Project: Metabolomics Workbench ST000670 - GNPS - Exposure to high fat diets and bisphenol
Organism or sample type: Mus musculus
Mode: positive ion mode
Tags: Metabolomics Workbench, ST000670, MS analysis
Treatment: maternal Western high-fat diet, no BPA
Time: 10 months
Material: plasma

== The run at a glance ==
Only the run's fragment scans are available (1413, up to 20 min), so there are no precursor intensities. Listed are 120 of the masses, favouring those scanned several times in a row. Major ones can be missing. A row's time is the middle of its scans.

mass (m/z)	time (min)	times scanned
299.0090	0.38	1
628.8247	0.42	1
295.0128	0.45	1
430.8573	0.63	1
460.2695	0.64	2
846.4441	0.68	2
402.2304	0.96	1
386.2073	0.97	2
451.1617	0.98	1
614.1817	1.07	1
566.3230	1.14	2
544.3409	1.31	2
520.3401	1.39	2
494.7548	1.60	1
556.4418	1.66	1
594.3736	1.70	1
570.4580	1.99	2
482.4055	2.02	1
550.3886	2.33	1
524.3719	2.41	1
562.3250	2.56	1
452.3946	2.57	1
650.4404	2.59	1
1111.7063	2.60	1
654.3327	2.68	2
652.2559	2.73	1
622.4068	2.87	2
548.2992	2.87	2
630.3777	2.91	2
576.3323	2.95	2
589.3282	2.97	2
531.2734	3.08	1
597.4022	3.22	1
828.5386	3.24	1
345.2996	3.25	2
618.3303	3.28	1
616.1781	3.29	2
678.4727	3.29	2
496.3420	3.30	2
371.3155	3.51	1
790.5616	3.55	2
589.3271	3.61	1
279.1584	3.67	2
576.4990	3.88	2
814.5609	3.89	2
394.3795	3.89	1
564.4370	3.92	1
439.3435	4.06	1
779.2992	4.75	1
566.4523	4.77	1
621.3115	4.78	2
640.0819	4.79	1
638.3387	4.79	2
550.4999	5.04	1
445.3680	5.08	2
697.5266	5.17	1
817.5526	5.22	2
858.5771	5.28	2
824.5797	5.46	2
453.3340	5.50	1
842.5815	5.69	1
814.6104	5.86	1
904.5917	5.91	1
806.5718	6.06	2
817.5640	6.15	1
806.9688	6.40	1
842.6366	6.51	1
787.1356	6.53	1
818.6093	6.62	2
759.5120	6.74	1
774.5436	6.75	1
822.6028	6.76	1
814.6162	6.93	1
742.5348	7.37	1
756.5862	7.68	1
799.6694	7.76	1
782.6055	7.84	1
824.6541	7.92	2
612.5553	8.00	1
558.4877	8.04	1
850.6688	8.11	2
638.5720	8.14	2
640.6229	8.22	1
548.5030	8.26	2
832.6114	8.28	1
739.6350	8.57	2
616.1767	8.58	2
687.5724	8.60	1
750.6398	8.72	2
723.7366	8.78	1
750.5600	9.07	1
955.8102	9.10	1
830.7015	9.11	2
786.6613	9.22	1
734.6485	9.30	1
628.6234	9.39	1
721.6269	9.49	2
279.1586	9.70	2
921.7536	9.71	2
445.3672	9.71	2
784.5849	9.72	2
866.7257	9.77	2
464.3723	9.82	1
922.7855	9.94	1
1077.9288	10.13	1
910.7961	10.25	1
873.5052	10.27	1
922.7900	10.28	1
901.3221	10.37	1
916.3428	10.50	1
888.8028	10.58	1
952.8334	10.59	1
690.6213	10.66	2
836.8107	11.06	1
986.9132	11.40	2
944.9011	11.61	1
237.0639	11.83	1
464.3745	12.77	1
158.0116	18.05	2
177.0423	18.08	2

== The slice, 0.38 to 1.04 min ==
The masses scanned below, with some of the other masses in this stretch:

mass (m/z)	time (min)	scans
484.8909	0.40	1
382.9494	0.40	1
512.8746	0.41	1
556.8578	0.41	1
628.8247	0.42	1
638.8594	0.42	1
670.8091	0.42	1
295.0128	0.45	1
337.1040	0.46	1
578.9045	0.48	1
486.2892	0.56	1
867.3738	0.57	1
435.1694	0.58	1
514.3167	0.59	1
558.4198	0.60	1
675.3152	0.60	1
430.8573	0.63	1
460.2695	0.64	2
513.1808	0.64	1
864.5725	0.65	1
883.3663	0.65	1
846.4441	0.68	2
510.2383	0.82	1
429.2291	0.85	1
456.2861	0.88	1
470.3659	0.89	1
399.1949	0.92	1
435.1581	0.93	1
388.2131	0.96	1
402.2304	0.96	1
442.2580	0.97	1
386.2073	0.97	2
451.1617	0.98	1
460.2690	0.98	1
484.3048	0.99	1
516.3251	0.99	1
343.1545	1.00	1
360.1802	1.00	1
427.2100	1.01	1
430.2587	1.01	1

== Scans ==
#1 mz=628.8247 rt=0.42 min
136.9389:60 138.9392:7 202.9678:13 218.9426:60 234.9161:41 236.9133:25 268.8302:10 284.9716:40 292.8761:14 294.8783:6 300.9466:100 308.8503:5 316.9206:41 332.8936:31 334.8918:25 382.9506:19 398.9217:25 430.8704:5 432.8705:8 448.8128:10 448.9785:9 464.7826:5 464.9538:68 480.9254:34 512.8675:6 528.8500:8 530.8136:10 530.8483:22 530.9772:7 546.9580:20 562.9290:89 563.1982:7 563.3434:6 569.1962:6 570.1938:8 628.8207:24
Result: Reads as inorganic or metal-containing ion. This scan alone may not settle the call. Confidence 0.78.

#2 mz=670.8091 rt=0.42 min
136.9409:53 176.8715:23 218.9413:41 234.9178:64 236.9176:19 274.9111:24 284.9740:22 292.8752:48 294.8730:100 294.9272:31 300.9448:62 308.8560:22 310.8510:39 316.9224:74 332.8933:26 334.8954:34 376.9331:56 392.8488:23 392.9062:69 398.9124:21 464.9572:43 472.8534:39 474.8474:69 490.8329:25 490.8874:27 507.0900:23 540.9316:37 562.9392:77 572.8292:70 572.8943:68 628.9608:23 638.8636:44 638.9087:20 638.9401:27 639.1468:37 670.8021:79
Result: Reads as inorganic or metal-containing ion. This scan alone may not settle the call. Confidence 0.77.

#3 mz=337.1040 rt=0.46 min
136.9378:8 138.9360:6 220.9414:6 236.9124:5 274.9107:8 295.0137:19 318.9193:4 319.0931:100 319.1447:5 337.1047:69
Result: Losses from the precursor: H2O to 319.0931. Tentative formulas, best first: C15H17N2O7+, score 0.49.

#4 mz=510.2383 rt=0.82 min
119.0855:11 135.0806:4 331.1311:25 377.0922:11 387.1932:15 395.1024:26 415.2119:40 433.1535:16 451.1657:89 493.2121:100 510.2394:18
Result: Losses from the precursor: NH3 to 493.2121, C3H9N to 451.1657. Fragments with one fitting formula: 119.0855 C9H11+. Tentative formulas, best first: C31H32N3O4+, score 0.38.

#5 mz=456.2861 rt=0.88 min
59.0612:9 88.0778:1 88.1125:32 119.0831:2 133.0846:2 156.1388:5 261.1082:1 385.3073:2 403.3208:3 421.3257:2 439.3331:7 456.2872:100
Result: Fragments with one fitting formula: 88.1125 C5H14N+, 59.0612 C2H7N2+.

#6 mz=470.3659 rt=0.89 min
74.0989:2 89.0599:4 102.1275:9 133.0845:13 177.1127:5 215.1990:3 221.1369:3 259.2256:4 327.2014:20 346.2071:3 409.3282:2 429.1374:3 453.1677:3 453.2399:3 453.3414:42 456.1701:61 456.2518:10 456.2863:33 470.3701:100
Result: Losses from the precursor: NH3 to 453.3414. Fragments with one fitting formula: 102.1275 C6H16N+, 89.0599 C4H9O2+.

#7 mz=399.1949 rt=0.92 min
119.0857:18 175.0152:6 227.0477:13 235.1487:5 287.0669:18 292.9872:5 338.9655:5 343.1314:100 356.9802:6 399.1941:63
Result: Losses from the precursor: C4H8 to 343.1314. Fragments with one fitting formula: 119.0857 C9H11+. Tentative formulas, best first: C19H31N2O5S+, score 0.10.

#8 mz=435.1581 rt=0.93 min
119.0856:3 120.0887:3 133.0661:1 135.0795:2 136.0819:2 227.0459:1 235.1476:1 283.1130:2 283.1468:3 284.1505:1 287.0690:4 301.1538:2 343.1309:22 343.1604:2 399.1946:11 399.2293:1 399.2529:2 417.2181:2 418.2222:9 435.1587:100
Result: Ion C24H28KO5+, likely [M+K]+ of C24H28O5; structure open. Another ion of the same compound would help confirm this. Confidence 0.71.
Annotated peaks:
  119.0856 C9H11+
  133.0661 C9H9O+
  135.0795 C9H11O+
  227.0459 C12H12KO2+
  283.1130 C21H15O+
  287.0690 C14H16KO4+ (C10H12O lost)
  435.1587 C24H28KO5+ (precursor)

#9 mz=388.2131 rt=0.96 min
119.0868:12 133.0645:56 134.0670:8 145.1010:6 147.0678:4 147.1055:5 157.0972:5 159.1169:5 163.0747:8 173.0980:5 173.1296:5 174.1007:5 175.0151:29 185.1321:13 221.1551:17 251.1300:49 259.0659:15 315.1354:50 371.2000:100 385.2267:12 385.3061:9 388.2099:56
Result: Losses from the precursor: C8H13NO5 to 185.1321. Fragments with one fitting formula: 159.1169 C12H15+.

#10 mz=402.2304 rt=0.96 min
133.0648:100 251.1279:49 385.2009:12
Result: Tentative composition C23H32NO5+. Confidence 0.67.
Annotated peaks:
  133.0648 C9H9O+
  251.1279 C14H19O4+ (C9H13NO lost)
  385.2009 C23H29O5+ (NH3 lost)

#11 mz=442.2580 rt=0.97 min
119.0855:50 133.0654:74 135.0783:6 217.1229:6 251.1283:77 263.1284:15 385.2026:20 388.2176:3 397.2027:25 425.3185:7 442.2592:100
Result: Fragments with one fitting formula: 119.0855 C9H11+. Tentative formulas, best first: C26H36NO5+, score 0.45.

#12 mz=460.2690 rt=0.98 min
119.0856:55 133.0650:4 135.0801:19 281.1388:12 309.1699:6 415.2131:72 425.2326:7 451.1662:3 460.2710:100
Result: Tentative composition C26H38NO6+. Confidence 0.59.
Annotated peaks:
  119.0856 C9H11+
  133.0650 C9H9O+
  135.0801 C9H11O+
  281.1388 C15H21O5+ (C11H17NO lost)
  309.1699 C17H25O5+ (C9H13NO lost)
  415.2131 C24H31O6+ (C2H7N lost)
  425.2326 C26H33O5+ (H2O + NH3 lost)
  460.2710 C26H38NO6+ (precursor)

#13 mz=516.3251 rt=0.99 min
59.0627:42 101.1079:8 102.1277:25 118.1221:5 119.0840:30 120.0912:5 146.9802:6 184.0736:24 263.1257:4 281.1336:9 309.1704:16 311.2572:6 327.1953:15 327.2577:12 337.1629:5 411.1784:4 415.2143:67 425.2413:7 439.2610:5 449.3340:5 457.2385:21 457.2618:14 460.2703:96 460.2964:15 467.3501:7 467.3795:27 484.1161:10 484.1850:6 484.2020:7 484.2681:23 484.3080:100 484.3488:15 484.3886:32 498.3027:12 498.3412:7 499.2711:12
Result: Fragments with one fitting formula: 118.1221 C6H16NO+, 102.1277 C6H16N+, 101.1079 C5H13N2+.

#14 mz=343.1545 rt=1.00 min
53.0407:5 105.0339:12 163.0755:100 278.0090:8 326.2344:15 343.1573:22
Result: [M+H]+ of C20H22O5; best candidate, uncertain: Di(propylene glycol) dibenzoate, CC(COCC(C)OC(=O)c1ccccc1)OC(=O)c1ccccc1. Confidence 0.60.
Ranked candidates for C20H22O5 [M+H]+:
  Di(propylene glycol) dibenzoate, CC(COCC(C)OC(=O)c1ccccc1)OC(=O)c1ccccc1: 60%
  3-(3-benzoyloxypropoxy)propyl benzoate, O=C(OCCCOCCCOC(=O)c1ccccc1)c1ccccc1: 13%
  2-(2-benzoyloxypropoxy)propyl benzoate, CC(COC(=O)c1ccccc1)OCC(C)OC(=O)c1ccccc1: 10%
  2-(1-benzoyloxypropan-2-yloxy)propyl benzoate, CC(COC(=O)c1ccccc1)OC(C)COC(=O)c1ccccc1: 6%
  1-(1-benzoyloxypropoxy)propyl benzoate, CCC(OC(=O)c1ccccc1)OC(CC)OC(=O)c1ccccc1: 4%
  none of these: 7%
Annotated peaks:
  105.0339 C7H5O+
  163.0755 C10H11O2+ (C10H12O3 lost)
  343.1573 C20H23O5+ (precursor)

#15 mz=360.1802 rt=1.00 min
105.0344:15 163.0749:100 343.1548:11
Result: Comes out with scan 14, and the two masses fit one molecule, C20H22O5, as [M+H]+ there and [M+NH4]+ here. [M+NH4]+ of C20H22O5; a weak lead is Di(propylene glycol) dibenzoate, CC(COCC(C)OC(=O)c1ccccc1)OC(=O)c1ccccc1 or something close to it. Confidence 0.64.
Ranked candidates for C20H22O5 [M+NH4]+:
  Di(propylene glycol) dibenzoate, CC(COCC(C)OC(=O)c1ccccc1)OC(=O)c1ccccc1: 29%
  2-(2-benzoyloxypropoxy)propyl benzoate, CC(COC(=O)c1ccccc1)OCC(C)OC(=O)c1ccccc1: 10%
  2-(1-benzoyloxypropan-2-yloxy)propyl benzoate, CC(COC(=O)c1ccccc1)OC(C)COC(=O)c1ccccc1: 8%
  3-(3-benzoyloxypropoxy)propyl benzoate, O=C(OCCCOCCCOC(=O)c1ccccc1)c1ccccc1: 7%
  none of these: 46%
Annotated peaks:
  105.0344 C7H5O+
  163.0749 C10H11O2+ (C10H15NO3 lost)
  343.1548 C20H23O5+ (NH3 lost)

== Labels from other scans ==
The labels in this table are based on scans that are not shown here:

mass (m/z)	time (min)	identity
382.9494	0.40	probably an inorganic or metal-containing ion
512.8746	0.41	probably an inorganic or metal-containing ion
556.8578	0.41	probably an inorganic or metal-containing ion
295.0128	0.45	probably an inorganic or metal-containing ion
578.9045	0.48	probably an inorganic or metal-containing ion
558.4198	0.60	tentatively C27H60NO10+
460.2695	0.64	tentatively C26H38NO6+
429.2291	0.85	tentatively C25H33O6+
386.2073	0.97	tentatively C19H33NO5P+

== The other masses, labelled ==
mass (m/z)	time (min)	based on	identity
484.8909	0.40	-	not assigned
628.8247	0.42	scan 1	probably an inorganic or metal-containing ion
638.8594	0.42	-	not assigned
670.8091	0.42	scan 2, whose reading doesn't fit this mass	not assigned
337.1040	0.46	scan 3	not assigned
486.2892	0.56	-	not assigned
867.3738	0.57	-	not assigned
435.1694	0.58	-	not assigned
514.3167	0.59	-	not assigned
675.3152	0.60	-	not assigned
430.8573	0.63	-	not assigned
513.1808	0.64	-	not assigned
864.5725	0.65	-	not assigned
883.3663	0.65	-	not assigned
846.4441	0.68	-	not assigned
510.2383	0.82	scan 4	not assigned
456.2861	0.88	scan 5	not assigned
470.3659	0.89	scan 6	not assigned
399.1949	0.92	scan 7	not assigned
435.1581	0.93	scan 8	probably C24H28O5 [M+K]+
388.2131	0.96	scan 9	not assigned
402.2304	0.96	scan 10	tentatively C23H32NO5+
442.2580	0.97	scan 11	not assigned
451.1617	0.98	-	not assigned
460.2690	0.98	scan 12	tentatively C26H38NO6+
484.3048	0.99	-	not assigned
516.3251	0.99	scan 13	not assigned
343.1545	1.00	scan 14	tentatively Di(propylene glycol) dibenzoate, C20H22O5 [M+H]+, usually a lab contaminant
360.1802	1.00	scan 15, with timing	probably [M+NH4]+ of the molecule that gives 343.1545 (tentatively Di(propylene glycol) dibenzoate), usually a lab contaminant
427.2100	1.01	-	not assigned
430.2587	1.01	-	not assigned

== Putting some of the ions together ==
- At 1.00 min, 2 masses probably come from one molecule, tentatively Di(propylene glycol) dibenzoate (C20H22O5), usually a lab contaminant: 343.1545 [M+H]+ and 360.1802 [M+NH4]+.